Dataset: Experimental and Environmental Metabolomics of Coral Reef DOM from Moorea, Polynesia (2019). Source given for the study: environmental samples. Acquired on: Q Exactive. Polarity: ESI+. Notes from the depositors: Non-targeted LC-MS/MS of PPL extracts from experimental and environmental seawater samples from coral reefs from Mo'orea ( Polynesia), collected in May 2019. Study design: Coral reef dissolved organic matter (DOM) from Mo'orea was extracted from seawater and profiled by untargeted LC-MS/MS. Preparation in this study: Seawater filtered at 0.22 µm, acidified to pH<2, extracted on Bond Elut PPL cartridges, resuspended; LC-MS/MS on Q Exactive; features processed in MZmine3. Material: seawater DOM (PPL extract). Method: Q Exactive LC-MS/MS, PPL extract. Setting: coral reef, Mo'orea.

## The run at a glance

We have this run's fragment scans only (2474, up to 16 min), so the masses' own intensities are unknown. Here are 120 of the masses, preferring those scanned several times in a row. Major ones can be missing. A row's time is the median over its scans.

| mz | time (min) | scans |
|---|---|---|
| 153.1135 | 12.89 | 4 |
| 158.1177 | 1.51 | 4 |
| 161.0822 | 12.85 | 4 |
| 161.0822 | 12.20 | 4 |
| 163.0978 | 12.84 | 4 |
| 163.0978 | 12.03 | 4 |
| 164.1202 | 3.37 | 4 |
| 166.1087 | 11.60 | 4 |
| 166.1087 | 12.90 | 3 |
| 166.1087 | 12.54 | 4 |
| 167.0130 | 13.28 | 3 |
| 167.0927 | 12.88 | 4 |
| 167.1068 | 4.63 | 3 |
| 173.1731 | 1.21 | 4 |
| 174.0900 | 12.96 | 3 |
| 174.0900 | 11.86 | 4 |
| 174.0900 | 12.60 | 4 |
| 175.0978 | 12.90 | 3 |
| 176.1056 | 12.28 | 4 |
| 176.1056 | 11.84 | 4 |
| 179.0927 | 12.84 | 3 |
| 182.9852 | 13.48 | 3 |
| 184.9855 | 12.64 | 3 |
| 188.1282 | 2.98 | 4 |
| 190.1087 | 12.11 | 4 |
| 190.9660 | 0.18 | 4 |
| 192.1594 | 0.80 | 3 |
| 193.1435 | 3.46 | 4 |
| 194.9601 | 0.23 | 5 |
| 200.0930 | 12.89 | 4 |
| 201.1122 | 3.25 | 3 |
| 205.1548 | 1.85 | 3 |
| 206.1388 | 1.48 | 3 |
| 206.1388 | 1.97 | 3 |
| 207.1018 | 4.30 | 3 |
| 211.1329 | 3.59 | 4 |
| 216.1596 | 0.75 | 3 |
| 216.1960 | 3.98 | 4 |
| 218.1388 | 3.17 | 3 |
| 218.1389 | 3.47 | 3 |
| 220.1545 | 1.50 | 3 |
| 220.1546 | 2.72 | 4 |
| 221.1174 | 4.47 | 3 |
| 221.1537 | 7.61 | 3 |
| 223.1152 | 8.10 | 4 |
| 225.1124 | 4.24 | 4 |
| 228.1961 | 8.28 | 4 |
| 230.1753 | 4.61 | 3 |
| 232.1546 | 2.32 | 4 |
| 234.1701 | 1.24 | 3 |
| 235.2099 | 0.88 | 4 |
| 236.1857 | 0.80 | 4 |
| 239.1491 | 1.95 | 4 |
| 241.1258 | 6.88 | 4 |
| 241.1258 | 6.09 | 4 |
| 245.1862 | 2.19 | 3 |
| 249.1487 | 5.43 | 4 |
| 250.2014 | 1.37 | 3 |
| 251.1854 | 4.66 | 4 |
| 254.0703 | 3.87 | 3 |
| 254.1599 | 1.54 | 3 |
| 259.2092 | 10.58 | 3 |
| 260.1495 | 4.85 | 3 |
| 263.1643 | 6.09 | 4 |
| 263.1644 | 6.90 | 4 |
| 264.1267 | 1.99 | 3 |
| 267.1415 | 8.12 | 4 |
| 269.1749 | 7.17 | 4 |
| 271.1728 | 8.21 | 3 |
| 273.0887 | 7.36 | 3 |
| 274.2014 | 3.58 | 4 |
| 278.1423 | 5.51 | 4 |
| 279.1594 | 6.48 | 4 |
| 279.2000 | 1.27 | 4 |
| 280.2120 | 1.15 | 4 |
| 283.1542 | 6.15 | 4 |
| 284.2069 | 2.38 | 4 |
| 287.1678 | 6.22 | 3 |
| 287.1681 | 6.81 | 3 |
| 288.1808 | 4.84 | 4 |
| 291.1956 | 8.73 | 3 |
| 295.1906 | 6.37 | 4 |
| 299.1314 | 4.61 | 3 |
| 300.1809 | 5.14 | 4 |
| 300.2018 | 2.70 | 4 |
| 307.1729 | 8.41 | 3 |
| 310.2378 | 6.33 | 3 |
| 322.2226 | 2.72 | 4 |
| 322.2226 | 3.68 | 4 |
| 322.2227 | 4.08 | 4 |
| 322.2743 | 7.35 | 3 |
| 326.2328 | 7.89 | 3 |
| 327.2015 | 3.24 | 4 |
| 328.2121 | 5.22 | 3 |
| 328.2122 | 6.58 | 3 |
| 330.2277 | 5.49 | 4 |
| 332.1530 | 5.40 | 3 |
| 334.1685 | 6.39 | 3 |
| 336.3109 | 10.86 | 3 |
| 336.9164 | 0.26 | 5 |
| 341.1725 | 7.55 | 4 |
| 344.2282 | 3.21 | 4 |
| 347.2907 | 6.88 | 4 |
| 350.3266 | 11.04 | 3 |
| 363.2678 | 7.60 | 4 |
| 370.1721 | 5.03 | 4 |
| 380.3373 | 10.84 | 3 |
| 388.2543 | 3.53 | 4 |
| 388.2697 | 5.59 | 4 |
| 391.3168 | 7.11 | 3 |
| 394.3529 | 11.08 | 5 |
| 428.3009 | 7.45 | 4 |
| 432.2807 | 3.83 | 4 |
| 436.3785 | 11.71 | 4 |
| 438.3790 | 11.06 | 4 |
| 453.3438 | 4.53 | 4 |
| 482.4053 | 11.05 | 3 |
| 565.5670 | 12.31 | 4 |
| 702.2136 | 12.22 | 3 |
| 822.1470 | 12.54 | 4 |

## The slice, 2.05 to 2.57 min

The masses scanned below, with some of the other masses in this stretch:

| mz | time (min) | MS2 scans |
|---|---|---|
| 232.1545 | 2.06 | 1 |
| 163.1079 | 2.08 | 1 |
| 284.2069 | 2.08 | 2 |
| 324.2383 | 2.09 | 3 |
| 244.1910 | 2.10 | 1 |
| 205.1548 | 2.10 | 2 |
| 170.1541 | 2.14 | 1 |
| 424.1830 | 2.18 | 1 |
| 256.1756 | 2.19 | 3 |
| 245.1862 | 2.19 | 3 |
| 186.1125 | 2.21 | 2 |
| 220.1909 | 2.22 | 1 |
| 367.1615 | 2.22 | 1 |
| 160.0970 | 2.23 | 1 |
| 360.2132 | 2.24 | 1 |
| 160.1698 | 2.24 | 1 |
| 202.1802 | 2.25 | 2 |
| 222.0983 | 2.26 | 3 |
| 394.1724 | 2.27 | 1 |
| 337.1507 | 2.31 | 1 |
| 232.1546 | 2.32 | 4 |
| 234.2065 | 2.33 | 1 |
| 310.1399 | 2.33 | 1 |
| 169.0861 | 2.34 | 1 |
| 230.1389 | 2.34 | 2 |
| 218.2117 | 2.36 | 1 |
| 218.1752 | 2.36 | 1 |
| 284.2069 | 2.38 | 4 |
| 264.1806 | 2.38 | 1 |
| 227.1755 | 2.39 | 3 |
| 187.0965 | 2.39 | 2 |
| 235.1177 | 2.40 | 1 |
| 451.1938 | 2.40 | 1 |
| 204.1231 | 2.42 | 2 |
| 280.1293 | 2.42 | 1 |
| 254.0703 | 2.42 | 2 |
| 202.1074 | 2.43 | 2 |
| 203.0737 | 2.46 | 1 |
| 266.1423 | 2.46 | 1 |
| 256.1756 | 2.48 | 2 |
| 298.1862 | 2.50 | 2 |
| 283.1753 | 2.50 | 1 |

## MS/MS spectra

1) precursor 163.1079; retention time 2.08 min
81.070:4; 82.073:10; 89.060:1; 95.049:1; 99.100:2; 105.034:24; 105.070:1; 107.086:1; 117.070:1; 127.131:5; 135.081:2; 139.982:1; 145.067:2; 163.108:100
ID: Ion C8H17ClN+, likely [M+H]+ of C8H16ClN; structure open. What was isolated is the M+1 isotope of that ion.

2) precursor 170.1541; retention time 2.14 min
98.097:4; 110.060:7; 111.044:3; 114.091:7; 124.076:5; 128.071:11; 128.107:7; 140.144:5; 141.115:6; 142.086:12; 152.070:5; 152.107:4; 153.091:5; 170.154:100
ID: Assigned product ions: 140.144 C9H18N+, 128.107 C7H14NO+, 114.091 C6H12NO+, 98.097 C6H12N+. Ion C10H20NO+, likely [M+H]+ of C10H19NO; structure open.

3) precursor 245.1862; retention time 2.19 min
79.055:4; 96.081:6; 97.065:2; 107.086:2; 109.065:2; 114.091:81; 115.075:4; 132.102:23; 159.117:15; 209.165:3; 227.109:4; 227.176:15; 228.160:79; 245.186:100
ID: [M+H]+ of C12H24N2O3, probably N-(6-aminohexanoyl)-6-aminohexanoic acid, NCCCCCC(=O)NCCCCCC(=O)O.
Candidates for C12H24N2O3 [M+H]+, with the chance of each:
- 72% N-(6-aminohexanoyl)-6-aminohexanoic acid, NCCCCCC(=O)NCCCCCC(=O)O
- 28% not listed

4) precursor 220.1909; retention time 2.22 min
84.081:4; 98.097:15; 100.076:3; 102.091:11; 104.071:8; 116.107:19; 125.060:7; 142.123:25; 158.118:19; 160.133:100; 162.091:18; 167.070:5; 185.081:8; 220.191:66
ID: Assigned product ions: 160.133 C8H18NO2+, 142.123 C8H16NO+. Ion C11H26NO3+, likely [M+H]+ of C11H25NO3; structure open.

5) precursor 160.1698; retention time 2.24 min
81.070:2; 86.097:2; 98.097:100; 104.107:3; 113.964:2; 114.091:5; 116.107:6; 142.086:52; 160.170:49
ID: Assigned ions: 116.107 C6H14NO+, 98.097 C6H12N+. Ion C9H22NO+, likely [M+H]+ of C9H21NO; structure open. Class: Organonitrogen compounds.

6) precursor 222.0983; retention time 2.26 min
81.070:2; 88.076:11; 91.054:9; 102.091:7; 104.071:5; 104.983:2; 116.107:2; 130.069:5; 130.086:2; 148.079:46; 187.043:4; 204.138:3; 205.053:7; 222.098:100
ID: Best ion formula, uncertain: C9H20NOS2+. The call may need more than this one scan.
Candidates for C9H19NOS2 [M+H]+, with the chance of each:
- 11% CC(O)CN1CC(C)SSC(C)C1 (in silico)
- 89% not listed

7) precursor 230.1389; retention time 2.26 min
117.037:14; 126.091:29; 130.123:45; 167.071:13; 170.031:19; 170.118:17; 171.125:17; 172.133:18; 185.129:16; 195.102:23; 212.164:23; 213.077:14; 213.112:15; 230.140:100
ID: Ion C11H20NO4+, likely [M+H]+ of C11H19NO4; structure open.

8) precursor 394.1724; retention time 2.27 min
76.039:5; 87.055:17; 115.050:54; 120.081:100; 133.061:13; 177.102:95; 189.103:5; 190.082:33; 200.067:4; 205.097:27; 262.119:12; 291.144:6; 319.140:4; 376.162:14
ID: Assigned product ions: 190.082 C6H12N3O4+, 177.102 C10H13N2O+, 120.081 C8H10N+, 115.050 C4H7N2O2+. [M+H]+ of C17H23N5O6; a weak lead is NCC(=O)NC(Cc1ccccc1)C(=O)NCC(=O)NCC(=O)NCC(=O)O or something close to it.
Candidates for C17H23N5O6 [M+H]+, with the chance of each:
- 34% NCC(=O)NC(Cc1ccccc1)C(=O)NCC(=O)NCC(=O)NCC(=O)O
- 66% not listed

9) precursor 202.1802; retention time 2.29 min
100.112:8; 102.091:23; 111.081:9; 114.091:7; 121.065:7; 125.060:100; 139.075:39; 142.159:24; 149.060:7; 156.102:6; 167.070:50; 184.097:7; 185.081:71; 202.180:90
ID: Comes out with scan 4, and the two masses fit one molecule, C11H25NO3, as [M+H]+ there and [M+H-H2O]+ here. That would make the ion C11H24NO2+.

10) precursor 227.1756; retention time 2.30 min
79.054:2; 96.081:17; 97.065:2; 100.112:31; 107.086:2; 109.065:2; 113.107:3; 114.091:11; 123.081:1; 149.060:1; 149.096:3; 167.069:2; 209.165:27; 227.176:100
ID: Ion formula C12H23N2O2+; adduct and structure open.

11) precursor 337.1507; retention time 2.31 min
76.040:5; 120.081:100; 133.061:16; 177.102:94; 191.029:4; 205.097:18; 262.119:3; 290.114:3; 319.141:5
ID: [M+H]+ of C15H20N4O5; a weak lead is NCC(=O)NC(Cc1ccccc1)C(=O)NCC(=O)NCC(=O)O or something close to it. Class: Polypeptides.

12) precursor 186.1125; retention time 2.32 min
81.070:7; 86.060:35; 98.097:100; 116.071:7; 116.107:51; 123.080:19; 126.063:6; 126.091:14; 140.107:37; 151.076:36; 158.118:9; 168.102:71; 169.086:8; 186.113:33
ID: Ion formula C9H16NO3+; adduct and structure open.

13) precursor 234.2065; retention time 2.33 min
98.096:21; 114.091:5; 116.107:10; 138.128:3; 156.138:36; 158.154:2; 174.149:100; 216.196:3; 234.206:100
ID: Assigned ions: 174.149 C9H20NO2+, 156.138 C9H18NO+, 116.107 C6H14NO+, 98.096 C6H12N+. Ion formula C12H28NO3+; adduct and structure open.

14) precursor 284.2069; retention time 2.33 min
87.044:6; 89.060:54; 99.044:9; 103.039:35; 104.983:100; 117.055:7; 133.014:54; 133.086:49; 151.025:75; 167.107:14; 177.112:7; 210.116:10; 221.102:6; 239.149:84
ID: Ion formula C12H30NO6+; adduct and structure open. This scan alone may not settle the call.

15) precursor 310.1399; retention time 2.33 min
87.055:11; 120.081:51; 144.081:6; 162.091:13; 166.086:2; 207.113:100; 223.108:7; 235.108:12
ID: Likely Ser-Phe-Gly, NC(CO)C(=O)NC(Cc1ccccc1)C(=O)NCC(=O)O or a close isomer (C14H19N3O5, [M+H]+).

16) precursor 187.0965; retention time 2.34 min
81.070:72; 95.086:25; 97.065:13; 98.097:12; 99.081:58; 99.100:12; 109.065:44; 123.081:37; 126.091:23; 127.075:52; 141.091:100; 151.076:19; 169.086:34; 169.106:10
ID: Assigned product ions: 141.091 C8H13O2+, 99.081 C6H11O+, 81.070 C6H9+. Ion C9H15O4+, likely [M+H]+ of C9H14O4; structure open.

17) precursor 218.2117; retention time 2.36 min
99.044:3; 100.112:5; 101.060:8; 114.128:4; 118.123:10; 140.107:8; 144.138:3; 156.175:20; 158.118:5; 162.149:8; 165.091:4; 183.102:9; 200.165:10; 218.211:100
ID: Assigned product ions: 156.175 C10H22N+, 118.123 C6H16NO+, 101.060 C5H9O2+. Ion formula C12H28NO2+; adduct and structure open.

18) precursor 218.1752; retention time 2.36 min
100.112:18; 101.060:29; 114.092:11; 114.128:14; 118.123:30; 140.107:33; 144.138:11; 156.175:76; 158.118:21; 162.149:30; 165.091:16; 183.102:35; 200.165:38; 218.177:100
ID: Peaks explained: 200.165 C11H22NO2+, 156.175 C10H22N+. Ion formula C11H24NO3+; adduct and structure open.

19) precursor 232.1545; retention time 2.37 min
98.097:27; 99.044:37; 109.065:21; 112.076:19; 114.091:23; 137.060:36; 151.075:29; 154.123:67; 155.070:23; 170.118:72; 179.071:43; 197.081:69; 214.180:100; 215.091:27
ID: Best ion formula, uncertain: C11H22NO4+.

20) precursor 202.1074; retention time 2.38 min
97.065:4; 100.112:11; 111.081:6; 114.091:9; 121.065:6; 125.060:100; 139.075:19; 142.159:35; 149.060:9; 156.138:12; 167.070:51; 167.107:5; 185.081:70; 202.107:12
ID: Ion formula C9H16NO4+; adduct and structure open.

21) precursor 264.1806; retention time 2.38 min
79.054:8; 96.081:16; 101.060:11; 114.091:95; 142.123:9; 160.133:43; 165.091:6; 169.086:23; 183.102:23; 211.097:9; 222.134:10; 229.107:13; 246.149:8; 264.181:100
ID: Best ion formula, uncertain: C12H26NO5+.

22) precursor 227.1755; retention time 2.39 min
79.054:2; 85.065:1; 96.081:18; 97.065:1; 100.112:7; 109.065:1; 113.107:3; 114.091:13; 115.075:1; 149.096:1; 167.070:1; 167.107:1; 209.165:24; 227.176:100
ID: Assigned ions: 209.165 C12H21N2O+, 96.081 C6H10N+. Ion formula C12H23N2O2+; adduct and structure open.

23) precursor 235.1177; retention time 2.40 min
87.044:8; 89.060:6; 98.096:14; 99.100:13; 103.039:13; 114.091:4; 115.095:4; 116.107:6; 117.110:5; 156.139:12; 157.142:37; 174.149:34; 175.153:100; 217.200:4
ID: Ion formula C10H19O6+; adduct and structure open. This scan alone may not settle the call. Much of the strong signal is not assigned to this ion.

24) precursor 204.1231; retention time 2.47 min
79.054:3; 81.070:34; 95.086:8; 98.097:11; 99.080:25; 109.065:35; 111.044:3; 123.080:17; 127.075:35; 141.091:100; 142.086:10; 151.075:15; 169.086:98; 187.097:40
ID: Elutes with scan 16, and together they fit one molecule, C9H14O4, as [M+H]+ there and [M+NH4]+ here. The ion is then C9H18NO4+.

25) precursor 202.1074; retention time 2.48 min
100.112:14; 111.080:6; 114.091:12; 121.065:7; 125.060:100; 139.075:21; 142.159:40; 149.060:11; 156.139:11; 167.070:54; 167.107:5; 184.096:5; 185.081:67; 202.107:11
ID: Ion formula C9H16NO4+; adduct and structure open.

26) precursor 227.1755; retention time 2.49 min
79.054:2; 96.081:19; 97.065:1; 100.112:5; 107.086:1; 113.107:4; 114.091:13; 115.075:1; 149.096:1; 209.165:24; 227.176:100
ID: Ion formula C12H23N2O2+; adduct and structure open.

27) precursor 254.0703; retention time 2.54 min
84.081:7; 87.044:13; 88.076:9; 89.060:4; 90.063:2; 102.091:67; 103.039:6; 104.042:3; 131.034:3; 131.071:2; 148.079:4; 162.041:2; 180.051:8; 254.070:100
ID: Fragments with one fitting formula: 103.039 C4H7O3+, 102.091 C5H12NO+, 88.076 C4H10NO+, 87.044 C4H7O2+, 84.081 C5H10N+.

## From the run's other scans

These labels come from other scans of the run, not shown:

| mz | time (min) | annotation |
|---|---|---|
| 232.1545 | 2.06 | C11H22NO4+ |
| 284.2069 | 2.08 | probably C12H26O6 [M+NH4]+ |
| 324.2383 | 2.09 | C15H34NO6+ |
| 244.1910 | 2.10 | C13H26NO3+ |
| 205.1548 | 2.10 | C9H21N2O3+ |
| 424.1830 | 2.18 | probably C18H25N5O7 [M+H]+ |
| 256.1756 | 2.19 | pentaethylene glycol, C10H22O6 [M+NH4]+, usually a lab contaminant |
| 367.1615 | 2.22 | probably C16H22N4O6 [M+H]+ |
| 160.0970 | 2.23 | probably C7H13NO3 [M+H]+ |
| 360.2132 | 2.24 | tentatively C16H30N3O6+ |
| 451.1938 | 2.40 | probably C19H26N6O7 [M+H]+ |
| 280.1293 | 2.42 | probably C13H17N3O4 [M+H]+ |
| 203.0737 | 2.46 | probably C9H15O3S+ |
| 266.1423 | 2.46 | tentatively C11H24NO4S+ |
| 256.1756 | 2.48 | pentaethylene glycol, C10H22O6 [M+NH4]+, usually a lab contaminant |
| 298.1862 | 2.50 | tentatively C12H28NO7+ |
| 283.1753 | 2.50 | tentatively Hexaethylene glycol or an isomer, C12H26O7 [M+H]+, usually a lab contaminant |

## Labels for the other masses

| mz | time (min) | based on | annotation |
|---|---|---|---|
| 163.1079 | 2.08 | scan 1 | perhaps an isotope peak of C8H17ClN+ |
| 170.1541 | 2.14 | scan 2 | probably C10H19NO [M+H]+ |
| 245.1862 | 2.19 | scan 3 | likely N-(6-aminohexanoyl)-6-aminohexanoic acid, C12H24N2O3 [M+H]+, usually a lab contaminant |
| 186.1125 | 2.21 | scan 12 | C9H16NO3+ |
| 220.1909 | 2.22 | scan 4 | probably C11H25NO3 [M+H]+ |
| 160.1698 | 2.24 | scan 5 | probably C9H21NO [M+H]+ |
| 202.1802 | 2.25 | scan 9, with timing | probably [M+H-H2O]+ of the molecule that gives 220.1909 (C11H25NO3) |
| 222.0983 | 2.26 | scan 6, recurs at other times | tentatively C9H20NOS2+ (perhaps background, or a peak's tail) |
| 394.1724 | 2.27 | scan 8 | tentatively NCC(=O)NC(Cc1ccccc1)C(=O)NCC(=O)NCC(=O)NCC(=O)O or an isomer, C17H23N5O6 [M+H]+ |
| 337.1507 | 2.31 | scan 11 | tentatively NCC(=O)NC(Cc1ccccc1)C(=O)NCC(=O)NCC(=O)O or an isomer, C15H20N4O5 [M+H]+ |
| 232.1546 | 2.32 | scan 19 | tentatively C11H22NO4+ |
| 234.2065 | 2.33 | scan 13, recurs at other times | C12H28NO3+ (perhaps background, or a peak's tail) |
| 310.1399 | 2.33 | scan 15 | likely Ser-Phe-Gly or an isomer, C14H19N3O5 [M+H]+ |
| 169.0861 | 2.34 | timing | probably [M+H-H2O]+ of the molecule that gives 187.0965 (C9H14O4) |
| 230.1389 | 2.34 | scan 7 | probably C11H19NO4 [M+H]+ |
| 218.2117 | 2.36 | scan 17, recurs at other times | C12H28NO2+ (perhaps background, or a peak's tail) |
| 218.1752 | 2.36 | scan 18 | C11H24NO3+ |
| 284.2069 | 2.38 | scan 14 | probably C12H30NO6+ |
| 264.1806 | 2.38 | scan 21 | tentatively C12H26NO5+ |
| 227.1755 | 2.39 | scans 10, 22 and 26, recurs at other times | C12H23N2O2+ (perhaps background, or a peak's tail) |
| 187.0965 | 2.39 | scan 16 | probably C9H14O4 [M+H]+ |
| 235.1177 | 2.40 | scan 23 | probably C10H19O6+ (the spectrum may be mixed) |
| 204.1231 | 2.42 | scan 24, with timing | probably [M+NH4]+ of the molecule that gives 187.0965 (C9H14O4) |
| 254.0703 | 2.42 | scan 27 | unlabelled |
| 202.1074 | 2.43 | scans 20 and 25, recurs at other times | C9H16NO4+ (perhaps background, or a peak's tail) |

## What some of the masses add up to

- At 2.22 min, 2 masses probably come from one molecule, C11H25NO3: 220.1909 [M+H]+ and 202.1802 [M+H-H2O]+.
- At 2.39 min, 3 masses probably come from one molecule, C9H14O4: 187.0965 [M+H]+, 204.1231 [M+NH4]+ and 169.0861 [M+H-H2O]+.